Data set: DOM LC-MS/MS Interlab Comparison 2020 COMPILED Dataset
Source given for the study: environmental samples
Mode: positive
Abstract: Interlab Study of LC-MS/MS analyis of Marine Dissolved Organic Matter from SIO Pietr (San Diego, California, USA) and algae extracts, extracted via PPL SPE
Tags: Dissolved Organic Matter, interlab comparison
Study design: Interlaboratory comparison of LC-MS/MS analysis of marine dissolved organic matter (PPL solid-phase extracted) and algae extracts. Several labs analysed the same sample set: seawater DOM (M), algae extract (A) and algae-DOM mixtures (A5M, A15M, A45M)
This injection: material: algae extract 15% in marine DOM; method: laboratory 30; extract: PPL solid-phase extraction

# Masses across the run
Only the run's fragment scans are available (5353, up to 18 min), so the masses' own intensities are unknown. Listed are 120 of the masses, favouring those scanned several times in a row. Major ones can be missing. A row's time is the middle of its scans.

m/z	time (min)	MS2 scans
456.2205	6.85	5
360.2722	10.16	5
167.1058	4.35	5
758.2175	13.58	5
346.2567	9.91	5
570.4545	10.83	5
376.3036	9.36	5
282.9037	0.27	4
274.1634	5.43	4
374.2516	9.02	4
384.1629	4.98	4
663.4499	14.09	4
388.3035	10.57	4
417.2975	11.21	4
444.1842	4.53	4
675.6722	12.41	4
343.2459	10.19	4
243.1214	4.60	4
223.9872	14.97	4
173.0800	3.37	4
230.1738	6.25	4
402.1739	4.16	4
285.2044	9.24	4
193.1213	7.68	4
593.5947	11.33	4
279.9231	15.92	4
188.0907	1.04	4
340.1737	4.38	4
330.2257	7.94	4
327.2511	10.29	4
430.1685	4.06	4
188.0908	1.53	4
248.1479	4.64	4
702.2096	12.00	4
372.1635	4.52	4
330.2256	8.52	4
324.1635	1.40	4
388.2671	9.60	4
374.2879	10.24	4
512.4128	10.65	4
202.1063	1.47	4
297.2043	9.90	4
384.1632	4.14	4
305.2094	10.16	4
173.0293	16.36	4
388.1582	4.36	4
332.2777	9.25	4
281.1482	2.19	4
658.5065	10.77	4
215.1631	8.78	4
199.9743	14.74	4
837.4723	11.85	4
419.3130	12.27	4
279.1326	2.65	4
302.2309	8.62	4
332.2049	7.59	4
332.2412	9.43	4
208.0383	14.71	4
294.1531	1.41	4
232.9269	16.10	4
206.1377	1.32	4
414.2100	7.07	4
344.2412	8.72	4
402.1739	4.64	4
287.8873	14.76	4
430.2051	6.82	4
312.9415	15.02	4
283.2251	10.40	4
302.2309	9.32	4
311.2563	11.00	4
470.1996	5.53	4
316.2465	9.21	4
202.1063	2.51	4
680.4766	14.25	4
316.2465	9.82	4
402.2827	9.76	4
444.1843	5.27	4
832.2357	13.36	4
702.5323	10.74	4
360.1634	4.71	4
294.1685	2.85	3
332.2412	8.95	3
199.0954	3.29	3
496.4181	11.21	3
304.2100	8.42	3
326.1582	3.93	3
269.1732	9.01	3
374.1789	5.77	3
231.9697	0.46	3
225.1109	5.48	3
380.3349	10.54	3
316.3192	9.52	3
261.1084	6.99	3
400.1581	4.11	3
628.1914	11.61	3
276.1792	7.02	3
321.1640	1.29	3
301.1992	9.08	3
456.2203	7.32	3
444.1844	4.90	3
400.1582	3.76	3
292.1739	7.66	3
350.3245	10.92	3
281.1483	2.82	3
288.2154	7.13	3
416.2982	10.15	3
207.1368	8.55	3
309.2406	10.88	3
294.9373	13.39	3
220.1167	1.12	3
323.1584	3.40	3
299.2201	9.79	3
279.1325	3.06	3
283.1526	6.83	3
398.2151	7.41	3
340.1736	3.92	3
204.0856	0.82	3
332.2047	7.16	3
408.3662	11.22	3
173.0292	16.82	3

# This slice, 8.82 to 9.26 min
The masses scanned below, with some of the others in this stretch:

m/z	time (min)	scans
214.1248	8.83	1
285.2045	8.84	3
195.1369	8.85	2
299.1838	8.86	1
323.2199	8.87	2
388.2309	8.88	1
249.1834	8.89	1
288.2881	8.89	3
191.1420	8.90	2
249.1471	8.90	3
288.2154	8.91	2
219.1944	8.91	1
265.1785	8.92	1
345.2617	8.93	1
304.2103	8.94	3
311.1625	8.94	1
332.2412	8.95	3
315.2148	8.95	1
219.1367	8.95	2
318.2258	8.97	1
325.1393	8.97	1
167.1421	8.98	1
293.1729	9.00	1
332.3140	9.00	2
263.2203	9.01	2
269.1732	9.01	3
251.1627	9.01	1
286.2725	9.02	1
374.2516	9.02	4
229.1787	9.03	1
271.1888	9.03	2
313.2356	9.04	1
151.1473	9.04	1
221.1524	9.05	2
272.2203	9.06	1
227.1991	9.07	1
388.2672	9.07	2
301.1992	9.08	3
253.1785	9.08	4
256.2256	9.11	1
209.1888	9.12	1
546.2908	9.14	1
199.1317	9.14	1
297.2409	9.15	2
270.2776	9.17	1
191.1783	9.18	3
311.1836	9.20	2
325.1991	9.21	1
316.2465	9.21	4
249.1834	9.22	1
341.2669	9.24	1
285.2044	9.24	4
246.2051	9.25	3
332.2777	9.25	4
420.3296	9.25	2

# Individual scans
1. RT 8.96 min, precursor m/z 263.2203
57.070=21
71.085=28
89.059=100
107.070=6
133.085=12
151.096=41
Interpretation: Tentatively 2-[2-(2-octoxyethoxy)ethoxy]ethanol, CCCCCCCCOCCOCCOCCO (C14H30O4, [M+H]+). (p = 0.59).
Annotated peaks:
  151.096: C6H15O4+
  107.070: C4H11O3+
  71.085: C5H11+
  57.070: C4H9+
Possible structures for C14H30O4 [M+H]+ (probability):
  2-[2-(2-octoxyethoxy)ethoxy]ethanol, CCCCCCCCOCCOCCOCCO, p=59%
  2-[2-[2-(2-ethylhexoxy)ethoxy]ethoxy]ethanol, CCCCC(CC)COCCOCCOCCO, p=4%
  something else, p=37%

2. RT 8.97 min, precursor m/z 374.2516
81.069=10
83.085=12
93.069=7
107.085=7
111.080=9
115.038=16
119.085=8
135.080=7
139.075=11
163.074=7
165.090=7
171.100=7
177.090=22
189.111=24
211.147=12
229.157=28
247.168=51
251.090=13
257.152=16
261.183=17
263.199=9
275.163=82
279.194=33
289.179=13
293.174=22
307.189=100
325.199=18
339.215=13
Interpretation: Tentatively dimethyl 6,12-dioxoheptadecanedioate, COC(=O)CCCCC(=O)CCCCCC(=O)CCCCC(=O)OC or a related isomer (C19H32O6, [M+NH4]+). (p = 0.51). Likely class: Fatty Acyls.
Annotated peaks:
  339.215: C19H31O5+ (loss of H2O + NH3)
  325.199: C18H29O5+
  307.189: C18H27O4+
  293.174: C17H25O4+
  279.194: C17H27O3+
  275.163: C17H23O3+
  263.199: C17H27O2+
  261.183: C17H25O2+
  257.152: C17H21O2+
  247.168: C16H23O2+
  229.157: C16H21O+
  211.147: C16H19+
  189.111: C9H17O4+
  177.090: C11H13O2+
  171.100: C9H15O3+
  165.090: C10H13O2+
  163.074: C10H11O2+
  139.075: C8H11O2+
  135.080: C9H11O+
  119.085: C9H11+
  115.038: C5H7O3+
  111.080: C7H11O+
  107.085: C8H11+
  93.069: C7H9+
  83.085: C6H11+
  81.069: C6H9+

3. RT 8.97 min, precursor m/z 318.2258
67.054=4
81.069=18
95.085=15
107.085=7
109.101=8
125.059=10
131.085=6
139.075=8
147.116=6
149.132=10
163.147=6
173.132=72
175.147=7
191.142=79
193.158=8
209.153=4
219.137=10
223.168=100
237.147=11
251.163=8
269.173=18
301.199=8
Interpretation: Composition C16H32NO5+; not identified further. (p = 1.00).
Annotated peaks:
  301.199: C16H29O5+ (loss of NH3)
  269.173: C15H25O4+
  251.163: C15H23O3+
  237.147: C14H21O3+
  223.168: C14H23O2+
  219.137: C14H19O2+
  209.153: C13H21O2+
  193.158: C13H21O+
  191.142: C13H19O+
  175.147: C13H19+
  173.132: C13H17+
  163.147: C12H19+
  149.132: C11H17+
  147.116: C11H15+
  139.075: C8H11O2+
  131.085: C10H11+
  125.059: C7H9O2+
  109.101: C8H13+
  107.085: C8H11+
  95.085: C7H11+
  81.069: C6H9+
  67.054: C5H7+

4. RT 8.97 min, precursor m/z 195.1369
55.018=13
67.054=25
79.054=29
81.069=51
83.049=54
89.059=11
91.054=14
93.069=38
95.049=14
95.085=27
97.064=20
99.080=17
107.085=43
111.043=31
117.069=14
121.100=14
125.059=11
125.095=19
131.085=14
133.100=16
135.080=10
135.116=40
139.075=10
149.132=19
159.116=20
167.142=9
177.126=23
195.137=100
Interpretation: Composition C12H19O2+; not identified further. Possibly formed in the source. (p = 1.00).
Annotated peaks:
  195.137: C12H19O2+ (precursor)
  177.126: C12H17O+ (loss of H2O)
  167.142: C11H19O+ (loss of CO)
  159.116: C12H15+ (loss of 2 H2O)
  149.132: C11H17+ (loss of CH2O2)
  139.075: C8H11O2+ (loss of C4H8)
  135.116: C10H15+ (loss of C2H4O2)
  135.080: C9H11O+ (loss of C3H8O)
  133.100: C10H13+ (loss of C2H6O2)
  131.085: C10H11+
  125.095: C8H13O+ (loss of C4H6O)
  125.059: C7H9O2+ (loss of C5H10)
  121.100: C9H13+ (loss of C3H6O2)
  117.069: C9H9+
  111.043: C6H7O2+ (loss of C6H12)
  107.085: C8H11+ (loss of C4H8O2)
  99.080: C6H11O+ (loss of C6H8O)
  97.064: C6H9O+ (loss of C6H10O)
  95.085: C7H11+
  95.049: C6H7O+
  93.069: C7H9+
  91.054: C7H7+
  83.049: C5H7O+
  81.069: C6H9+
  79.054: C6H7+
  67.054: C5H7+
  55.018: C3H3O+

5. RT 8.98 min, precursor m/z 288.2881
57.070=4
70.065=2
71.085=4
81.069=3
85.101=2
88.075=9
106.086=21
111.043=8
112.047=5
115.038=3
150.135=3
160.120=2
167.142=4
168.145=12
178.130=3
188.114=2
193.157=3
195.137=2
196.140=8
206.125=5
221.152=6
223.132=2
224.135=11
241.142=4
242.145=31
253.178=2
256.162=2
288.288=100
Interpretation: Composition C17H38NO2+; not identified further.

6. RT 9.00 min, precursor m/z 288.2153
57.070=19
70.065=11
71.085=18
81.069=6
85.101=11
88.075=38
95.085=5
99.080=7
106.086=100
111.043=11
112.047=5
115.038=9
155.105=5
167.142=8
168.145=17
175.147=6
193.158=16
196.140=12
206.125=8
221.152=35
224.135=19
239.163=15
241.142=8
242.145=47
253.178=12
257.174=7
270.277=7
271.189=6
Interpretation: Composition C15H30NO4+; not identified further. (p = 1.00).
Annotated peaks:
  271.189: C15H27O4+ (loss of NH3)
  257.174: C14H25O4+ (loss of CH5N)
  253.178: C15H25O3+ (loss of H2O + NH3)
  239.163: C14H23O3+
  221.152: C14H21O2+
  193.158: C13H21O+
  175.147: C13H19+
  167.142: C11H19O+
  155.105: C9H15O2+
  115.038: C5H7O3+
  111.043: C6H7O2+
  99.080: C6H11O+
  95.085: C7H11+
  85.101: C6H13+
  81.069: C6H9+
  71.085: C5H11+
  57.070: C4H9+

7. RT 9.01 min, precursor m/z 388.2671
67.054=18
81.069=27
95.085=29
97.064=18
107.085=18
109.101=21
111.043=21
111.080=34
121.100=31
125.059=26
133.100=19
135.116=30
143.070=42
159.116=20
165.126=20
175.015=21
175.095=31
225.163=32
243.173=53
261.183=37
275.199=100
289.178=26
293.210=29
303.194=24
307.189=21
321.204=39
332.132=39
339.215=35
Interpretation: Likely formula C20H34O6 ([M+NH4]+, ion C20H38NO6+). (p = 0.98).
Annotated peaks:
  339.215: C19H31O5+
  321.204: C19H29O4+
  307.189: C18H27O4+
  303.194: C19H27O3+
  293.210: C18H29O3+
  289.178: C18H25O3+
  275.199: C18H27O2+
  261.183: C17H25O2+
  243.173: C17H23O+
  225.163: C17H21+
  175.095: C8H15O4+
  165.126: C11H17O+
  159.116: C12H15+
  143.070: C7H11O3+
  135.116: C10H15+
  133.100: C10H13+
  125.059: C7H9O2+
  121.100: C9H13+
  111.080: C7H11O+
  111.043: C6H7O2+
  109.101: C8H13+
  107.085: C8H11+
  97.064: C6H9O+
  95.085: C7H11+
  81.069: C6H9+
  67.054: C5H7+

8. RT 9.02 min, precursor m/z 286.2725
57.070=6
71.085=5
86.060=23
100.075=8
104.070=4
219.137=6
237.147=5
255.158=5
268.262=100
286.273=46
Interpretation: Likely formula C17H35NO2 ([M+H]+, ion C17H36NO2+). (p = 0.86).
Annotated peaks:
  286.273: C17H36NO2+ (precursor)
  268.262: C17H34NO+ (loss of H2O)
  104.070: C4H10NO2+
  100.075: C5H10NO+
  86.060: C4H8NO+
  71.085: C5H11+
  57.070: C4H9+

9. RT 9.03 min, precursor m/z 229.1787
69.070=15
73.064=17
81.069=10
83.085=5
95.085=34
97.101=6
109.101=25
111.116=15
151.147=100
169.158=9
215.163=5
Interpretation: Likely formula C13H24O3 ([M+H]+, ion C13H25O3+). (p = 0.97).
Annotated peaks:
  215.163: C12H23O3+ (loss of CH2)
  169.158: C11H21O+ (loss of C2H4O2)
  151.147: C11H19+ (loss of C2H6O3)
  111.116: C8H15+
  109.101: C8H13+
  97.101: C7H13+
  95.085: C7H11+
  83.085: C6H11+
  81.069: C6H9+
  73.064: C4H9O+
  69.070: C5H9+

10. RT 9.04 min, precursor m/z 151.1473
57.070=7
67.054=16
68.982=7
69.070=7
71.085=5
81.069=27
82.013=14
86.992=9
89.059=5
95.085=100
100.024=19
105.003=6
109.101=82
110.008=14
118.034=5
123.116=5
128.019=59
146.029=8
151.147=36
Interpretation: Composition C11H19+; not identified further. (p = 1.00).
Annotated peaks:
  151.147: C11H19+ (precursor)
  123.116: C9H15+ (loss of C2H4)
  109.101: C8H13+ (loss of C3H6)
  95.085: C7H11+ (loss of C4H8)
  81.069: C6H9+ (loss of C5H10)
  71.085: C5H11+ (loss of C6H8)
  69.070: C5H9+ (loss of C6H10)
  67.054: C5H7+ (loss of C6H12)
  57.070: C4H9+ (loss of C7H10)

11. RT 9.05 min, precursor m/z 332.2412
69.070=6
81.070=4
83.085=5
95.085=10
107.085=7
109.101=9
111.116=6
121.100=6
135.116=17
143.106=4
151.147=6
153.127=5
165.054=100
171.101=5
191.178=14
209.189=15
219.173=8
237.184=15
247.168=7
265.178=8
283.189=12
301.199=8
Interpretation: Best ion formula, uncertain: C17H34NO5+. (p = 0.84).
Annotated peaks:
  301.199: C16H29O5+ (loss of CH5N)
  283.189: C16H27O4+
  265.178: C16H25O3+
  247.168: C16H23O2+
  237.184: C15H25O2+
  219.173: C15H23O+
  209.189: C14H25O+
  191.178: C14H23+
  171.101: C9H15O3+
  165.054: C9H9O3+
  153.127: C10H17O+
  151.147: C11H19+
  143.106: C8H15O2+
  135.116: C10H15+
  121.100: C9H13+
  111.116: C8H15+
  109.101: C8H13+
  107.085: C8H11+
  95.085: C7H11+
  83.085: C6H11+
  81.070: C6H9+
  69.070: C5H9+

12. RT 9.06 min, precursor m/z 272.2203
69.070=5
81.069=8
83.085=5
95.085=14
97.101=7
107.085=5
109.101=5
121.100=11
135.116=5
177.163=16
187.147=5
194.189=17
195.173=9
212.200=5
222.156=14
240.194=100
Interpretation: Likely formula C15H29NO3 ([M+H]+, ion C15H30NO3+). (p = 0.98).
Annotated peaks:
  240.194: C14H26NO2+ (loss of CH4O)
  212.200: C13H26NO+ (loss of C2H4O2)
  195.173: C13H23O+ (loss of C2H7NO2)
  194.189: C13H24N+ (loss of C2H6O3)
  187.147: C14H19+
  177.163: C13H21+
  135.116: C10H15+
  121.100: C9H13+
  109.101: C8H13+
  107.085: C8H11+
  97.101: C7H13+
  95.085: C7H11+
  83.085: C6H11+
  81.069: C6H9+
  69.070: C5H9+

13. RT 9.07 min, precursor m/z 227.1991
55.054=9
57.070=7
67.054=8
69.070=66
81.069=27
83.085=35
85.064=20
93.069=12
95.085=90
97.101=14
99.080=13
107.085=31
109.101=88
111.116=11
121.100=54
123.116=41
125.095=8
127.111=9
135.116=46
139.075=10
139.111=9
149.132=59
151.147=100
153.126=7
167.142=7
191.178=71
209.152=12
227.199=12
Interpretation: Likely formula C14H26O2 ([M+H]+, ion C14H27O2+). (p = 0.95).
Annotated peaks:
  227.199: C14H27O2+ (precursor)
  191.178: C14H23+ (loss of 2 H2O)
  167.142: C11H19O+ (loss of C3H8O)
  153.126: C10H17O+ (loss of C4H10O)
  151.147: C11H19+ (loss of C3H8O2)
  149.132: C11H17+
  139.111: C9H15O+ (loss of C5H12O)
  127.111: C8H15O+
  125.095: C8H13O+
  123.116: C9H15+
  121.100: C9H13+
  111.116: C8H15+
  109.101: C8H13+
  107.085: C8H11+
  99.080: C6H11O+
  97.101: C7H13+
  95.085: C7H11+
  93.069: C7H9+
  85.064: C5H9O+
  83.085: C6H11+
  81.069: C6H9+
  69.070: C5H9+
  67.054: C5H7+
  57.070: C4H9+
  55.054: C4H7+

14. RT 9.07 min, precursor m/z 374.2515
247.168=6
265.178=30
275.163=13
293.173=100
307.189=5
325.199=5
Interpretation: Likely formula C19H32O6 ([M+NH4]+, ion C19H36NO6+). (p = 0.98).
Annotated peaks:
  325.199: C18H29O5+
  307.189: C18H27O4+
  293.173: C17H25O4+
  275.163: C17H23O3+
  265.178: C16H25O3+
  247.168: C16H23O2+

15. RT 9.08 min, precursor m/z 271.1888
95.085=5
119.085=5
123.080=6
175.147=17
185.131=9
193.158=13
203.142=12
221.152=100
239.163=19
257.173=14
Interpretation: Tentatively the lipid FA 14:2;O2 methyl ester (C15H26O4, [M+H]+). (p = 0.53).
Annotated peaks:
  257.173: C14H25O4+ (loss of CH2)
  239.163: C14H23O3+ (loss of CH4O)
  221.152: C14H21O2+
  203.142: C14H19O+
  193.158: C13H21O+ (loss of C2H6O3)
  185.131: C14H17+
  175.147: C13H19+
  123.080: C8H11O+
  119.085: C9H11+
  95.085: C7H11+

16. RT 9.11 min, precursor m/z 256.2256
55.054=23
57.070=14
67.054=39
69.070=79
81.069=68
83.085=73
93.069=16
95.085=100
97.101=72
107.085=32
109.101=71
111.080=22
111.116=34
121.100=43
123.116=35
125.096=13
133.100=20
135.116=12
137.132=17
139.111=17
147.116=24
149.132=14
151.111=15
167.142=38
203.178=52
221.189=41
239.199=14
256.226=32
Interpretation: Composition C15H30NO2+; not identified further. (p = 1.00).
Annotated peaks:
  256.226: C15H30NO2+ (precursor)
  239.199: C15H27O2+ (loss of NH3)
  221.189: C15H25O+ (loss of H2O + NH3)
  203.178: C15H23+ (loss of 2 H2O + NH3)
  167.142: C11H19O+ (loss of C4H11NO)
  139.111: C9H15O+
  137.132: C10H17+
  135.116: C10H15+
  133.100: C10H13+
  125.096: C8H13O+
  123.116: C9H15+
  121.100: C9H13+
  111.116: C8H15+
  111.080: C7H11O+
  109.101: C8H13+
  107.085: C8H11+
  97.101: C7H13+
  95.085: C7H11+
  93.069: C7H9+
  83.085: C6H11+
  81.069: C6H9+
  69.070: C5H9+
  67.054: C5H7+
  57.070: C4H9+
  55.054: C4H7+

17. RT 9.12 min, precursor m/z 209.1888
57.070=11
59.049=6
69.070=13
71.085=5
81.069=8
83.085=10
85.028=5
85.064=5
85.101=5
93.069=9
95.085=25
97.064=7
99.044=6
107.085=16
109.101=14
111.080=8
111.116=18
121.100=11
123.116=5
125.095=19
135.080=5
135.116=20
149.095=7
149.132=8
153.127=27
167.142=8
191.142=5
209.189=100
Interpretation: Appears at about the same time as scan 13, and together they fit one molecule, C14H26O2, as [M+H]+ there and [M+H-H2O]+ here. That would make the ion C14H25O+.
Annotated peaks:
  209.189: C14H25O+ (precursor)
  167.142: C11H19O+ (loss of C3H6)
  153.127: C10H17O+ (loss of C4H8)
  149.132: C11H17+ (loss of C3H8O)
  135.116: C10H15+ (loss of C4H10O)
  125.095: C8H13O+ (loss of C6H12)
  123.116: C9H15+ (loss of C5H10O)
  121.100: C9H13+ (loss of C5H12O)
  111.116: C8H15+ (loss of C6H10O)
  111.080: C7H11O+ (loss of C7H14)
  109.101: C8H13+
  107.085: C8H11+
  97.064: C6H9O+
  95.085: C7H11+
  93.069: C7H9+
  85.101: C6H13+
  85.064: C5H9O+
  83.085: C6H11+
  81.069: C6H9+
  71.085: C5H11+
  69.070: C5H9+
  59.049: C3H7O+
  57.070: C4H9+

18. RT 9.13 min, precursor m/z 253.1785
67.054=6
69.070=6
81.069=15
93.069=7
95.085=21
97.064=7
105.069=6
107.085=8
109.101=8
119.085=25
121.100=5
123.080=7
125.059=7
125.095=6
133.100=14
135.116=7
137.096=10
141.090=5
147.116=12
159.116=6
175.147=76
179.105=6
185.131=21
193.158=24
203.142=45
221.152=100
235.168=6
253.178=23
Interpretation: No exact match. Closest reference: Methyl jasmonate, CCC=CCC1C(=O)CCC1CC(=O)OC ([M+H]+ 225.1485), shifted by +28.0313 (+C2H4). Likely C15H24O3, observed as [M+H]+. The link is tentative.
Annotated peaks:
  253.178: C15H25O3+ (precursor)
  235.168: C15H23O2+ (loss of H2O)
  221.152: C14H21O2+ (loss of CH4O)
  203.142: C14H19O+
  193.158: C13H21O+ (loss of C2H4O2)
  179.105: C11H15O2+ (loss of C4H10O)
  175.147: C13H19+ (loss of C2H6O3)
  159.116: C12H15+
  147.116: C11H15+
  137.096: C9H13O+
  135.116: C10H15+
  133.100: C10H13+
  125.095: C8H13O+
  123.080: C8H11O+
  121.100: C9H13+
  119.085: C9H11+
  109.101: C8H13+
  107.085: C8H11+
  105.069: C8H9+
  97.064: C6H9O+
  95.085: C7H11+
  93.069: C7H9+
  81.069: C6H9+
  69.070: C5H9+
  67.054: C5H7+

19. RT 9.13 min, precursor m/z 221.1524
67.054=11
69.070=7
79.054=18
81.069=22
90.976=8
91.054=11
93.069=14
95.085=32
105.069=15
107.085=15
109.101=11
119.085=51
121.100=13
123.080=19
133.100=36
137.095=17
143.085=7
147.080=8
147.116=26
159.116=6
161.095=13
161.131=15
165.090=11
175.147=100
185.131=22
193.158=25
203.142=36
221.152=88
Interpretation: Composition C14H21O2+; not identified further. (p = 1.00).
Annotated peaks:
  221.152: C14H21O2+ (precursor)
  203.142: C14H19O+ (loss of H2O)
  193.158: C13H21O+ (loss of CO)
  185.131: C14H17+ (loss of 2 H2O)
  175.147: C13H19+ (loss of CH2O2)
  165.090: C10H13O2+ (loss of C4H8)
  161.131: C12H17+ (loss of C2H4O2)
  161.095: C11H13O+ (loss of C3H8O)
  159.116: C12H15+ (loss of C2H6O2)
  147.116: C11H15+ (loss of C3H6O2)
  147.080: C10H11O+ (loss of C4H10O)
  143.085: C11H11+
  137.095: C9H13O+ (loss of C5H8O)
  133.100: C10H13+ (loss of C4H8O2)
  123.080: C8H11O+ (loss of C6H10O)
  121.100: C9H13+
  119.085: C9H11+
  109.101: C8H13+
  107.085: C8H11+
  105.069: C8H9+
  95.085: C7H11+
  93.069: C7H9+
  91.054: C7H7+
  81.069: C6H9+
  79.054: C6H7+
  69.070: C5H9+
  67.054: C5H7+

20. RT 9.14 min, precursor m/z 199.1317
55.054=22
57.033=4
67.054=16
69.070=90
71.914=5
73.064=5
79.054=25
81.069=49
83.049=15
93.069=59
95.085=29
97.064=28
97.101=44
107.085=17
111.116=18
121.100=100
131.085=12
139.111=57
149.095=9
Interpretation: Composition C11H19O3+; not identified further. (p = 1.00).
Annotated peaks:
  149.095: C10H13O+
  139.111: C9H15O+ (loss of C2H4O2)
  131.085: C10H11+
  121.100: C9H13+ (loss of C2H6O3)
  111.116: C8H15+ (loss of C3H4O3)
  107.085: C8H11+ (loss of C3H8O3)
  97.101: C7H13+
  97.064: C6H9O+
  95.085: C7H11+
  93.069: C7H9+
  83.049: C5H7O+
  81.069: C6H9+
  79.054: C6H7+
  73.064: C4H9O+
  69.070: C5H9+
  67.054: C5H7+
  57.033: C3H5O+
  55.054: C4H7+

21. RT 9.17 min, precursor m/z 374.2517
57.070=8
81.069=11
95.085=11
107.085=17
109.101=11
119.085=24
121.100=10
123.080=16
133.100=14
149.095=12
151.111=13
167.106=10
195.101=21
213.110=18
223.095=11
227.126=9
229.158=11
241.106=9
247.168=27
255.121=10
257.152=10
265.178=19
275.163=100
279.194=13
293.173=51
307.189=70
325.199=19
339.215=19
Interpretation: Likely formula C19H32O6 ([M+NH4]+, ion C19H36NO6+). (p = 0.99).
Annotated peaks:
  339.215: C19H31O5+ (loss of H2O + NH3)
  325.199: C18H29O5+
  307.189: C18H27O4+
  293.173: C17H25O4+
  279.194: C17H27O3+
  275.163: C17H23O3+
  265.178: C16H25O3+
  257.152: C17H21O2+
  247.168: C16H23O2+
  229.158: C16H21O+
  227.126: C12H19O4+
  213.110: C11H17O4+
  195.101: C11H15O3+
  167.106: C10H15O2+
  151.111: C10H15O+
  149.095: C10H13O+
  133.100: C10H13+
  123.080: C8H11O+
  121.100: C9H13+
  119.085: C9H11+
  109.101: C8H13+
  107.085: C8H11+
  95.085: C7H11+
  81.069: C6H9+
  57.070: C4H9+

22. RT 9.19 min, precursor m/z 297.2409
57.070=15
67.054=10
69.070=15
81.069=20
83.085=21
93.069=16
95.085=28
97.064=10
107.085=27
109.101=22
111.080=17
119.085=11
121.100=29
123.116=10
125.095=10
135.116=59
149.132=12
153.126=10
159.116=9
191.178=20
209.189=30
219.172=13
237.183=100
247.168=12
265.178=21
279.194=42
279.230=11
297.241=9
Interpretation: Composition C18H33O3+; not identified further. (p = 1.00).
Annotated peaks:
  297.241: C18H33O3+ (precursor)
  279.230: C18H31O2+ (loss of H2O)
  237.183: C15H25O2+ (loss of C3H8O)
  219.172: C15H23O+
  209.189: C14H25O+ (loss of C4H8O2)
  191.178: C14H23+
  159.116: C12H15+
  153.126: C10H17O+
  149.132: C11H17+
  135.116: C10H15+
  125.095: C8H13O+
  123.116: C9H15+
  121.100: C9H13+
  119.085: C9H11+
  111.080: C7H11O+
  109.101: C8H13+
  107.085: C8H11+
  97.064: C6H9O+
  95.085: C7H11+
  93.069: C7H9+
  83.085: C6H11+
  81.069: C6H9+
  69.070: C5H9+
  67.054: C5H7+
  57.070: C4H9+

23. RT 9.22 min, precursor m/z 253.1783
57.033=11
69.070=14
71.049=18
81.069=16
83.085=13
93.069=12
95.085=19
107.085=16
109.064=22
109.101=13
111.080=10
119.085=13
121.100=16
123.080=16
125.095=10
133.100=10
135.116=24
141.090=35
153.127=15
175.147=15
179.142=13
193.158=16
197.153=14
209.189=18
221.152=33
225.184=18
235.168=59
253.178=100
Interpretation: Composition C15H25O3+; not identified further. (p = 0.99).
Annotated peaks:
  253.178: C15H25O3+ (precursor)
  235.168: C15H23O2+ (loss of H2O)
  225.184: C14H25O2+ (loss of CO)
  221.152: C14H21O2+ (loss of CH4O)
  209.189: C14H25O+ (loss of CO2)
  197.153: C12H21O2+ (loss of C3H4O)
  193.158: C13H21O+ (loss of C2H4O2)
  179.142: C12H19O+ (loss of C3H6O2)
  175.147: C13H19+ (loss of C2H6O3)
  153.127: C10H17O+
  141.090: C8H13O2+
  135.116: C10H15+
  133.100: C10H13+
  125.095: C8H13O+
  123.080: C8H11O+
  121.100: C9H13+
  119.085: C9H11+
  111.080: C7H11O+
  109.101: C8H13+
  109.064: C7H9O+
  107.085: C8H11+
  95.085: C7H11+
  93.069: C7H9+
  83.085: C6H11+
  81.069: C6H9+
  71.049: C4H7O+
  69.070: C5H9+
  57.033: C3H5O+

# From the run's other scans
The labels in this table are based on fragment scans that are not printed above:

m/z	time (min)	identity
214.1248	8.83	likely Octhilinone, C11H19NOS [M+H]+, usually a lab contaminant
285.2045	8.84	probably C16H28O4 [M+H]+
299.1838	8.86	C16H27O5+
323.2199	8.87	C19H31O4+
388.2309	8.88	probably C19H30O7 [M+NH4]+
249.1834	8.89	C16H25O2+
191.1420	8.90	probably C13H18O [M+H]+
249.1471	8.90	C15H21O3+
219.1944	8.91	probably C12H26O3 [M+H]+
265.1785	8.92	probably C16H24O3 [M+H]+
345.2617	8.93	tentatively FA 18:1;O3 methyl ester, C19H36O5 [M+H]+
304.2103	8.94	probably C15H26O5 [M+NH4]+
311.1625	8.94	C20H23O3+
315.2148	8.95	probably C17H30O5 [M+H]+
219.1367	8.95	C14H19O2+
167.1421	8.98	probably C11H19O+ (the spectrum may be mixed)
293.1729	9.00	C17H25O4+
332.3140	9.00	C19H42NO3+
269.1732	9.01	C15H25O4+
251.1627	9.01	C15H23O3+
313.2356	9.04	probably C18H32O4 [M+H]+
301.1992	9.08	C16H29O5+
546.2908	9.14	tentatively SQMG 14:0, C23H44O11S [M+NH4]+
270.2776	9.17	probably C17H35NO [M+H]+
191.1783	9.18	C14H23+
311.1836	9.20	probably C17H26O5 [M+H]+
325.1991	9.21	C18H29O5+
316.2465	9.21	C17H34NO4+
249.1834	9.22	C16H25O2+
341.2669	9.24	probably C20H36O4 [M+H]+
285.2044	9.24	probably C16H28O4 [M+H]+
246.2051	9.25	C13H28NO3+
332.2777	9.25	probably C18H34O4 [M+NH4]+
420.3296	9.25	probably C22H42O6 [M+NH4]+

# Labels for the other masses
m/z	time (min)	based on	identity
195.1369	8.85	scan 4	C12H19O2+
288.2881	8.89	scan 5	probably C17H38NO2+
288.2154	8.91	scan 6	C15H30NO4+
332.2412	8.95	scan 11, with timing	probably [M+NH4]+ of the molecule that gives 315.2148 (C17H30O5)
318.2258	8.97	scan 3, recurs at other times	C16H32NO5+ (perhaps background, or a peak's tail)
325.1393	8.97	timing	probably [M+K]+ of the molecule that gives 304.2103 (C15H26O5)
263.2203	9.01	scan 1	tentatively 2-[2-(2-octoxyethoxy)ethoxy]ethanol, C14H30O4 [M+H]+, usually a lab contaminant
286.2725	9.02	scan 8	probably C17H35NO2 [M+H]+
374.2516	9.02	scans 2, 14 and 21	tentatively dimethyl 6,12-dioxoheptadecanedioate or an isomer, C19H32O6 [M+NH4]+
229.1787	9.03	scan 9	probably C13H24O3 [M+H]+
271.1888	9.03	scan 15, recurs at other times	tentatively FA 14:2;O2 methyl ester, C15H26O4 [M+H]+ (perhaps background, or a peak's tail)
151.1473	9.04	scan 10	C11H19+
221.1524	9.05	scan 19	C14H21O2+
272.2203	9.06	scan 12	probably C15H29NO3 [M+H]+
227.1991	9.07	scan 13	probably C14H26O2 [M+H]+
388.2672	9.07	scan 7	probably C20H34O6 [M+NH4]+
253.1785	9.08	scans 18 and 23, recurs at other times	probably C15H24O3 [M+H]+ (perhaps background, or a peak's tail)
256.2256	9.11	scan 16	C15H30NO2+
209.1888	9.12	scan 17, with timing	probably [M+H-H2O]+ of the molecule that gives 227.1991 (C14H26O2)
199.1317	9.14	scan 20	C11H19O3+
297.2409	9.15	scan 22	C18H33O3+

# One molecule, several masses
- At 8.94 min, 2 masses probably come from one molecule, C15H26O5: 304.2103 [M+NH4]+ and 325.1393 [M+K]+.
- At 8.95 min, 2 masses probably come from one molecule, C17H30O5: 315.2148 [M+H]+ and 332.2412 [M+NH4]+.
- At 9.07 min, 2 masses probably come from one molecule, C14H26O2: 227.1991 [M+H]+ and 209.1888 [M+H-H2O]+.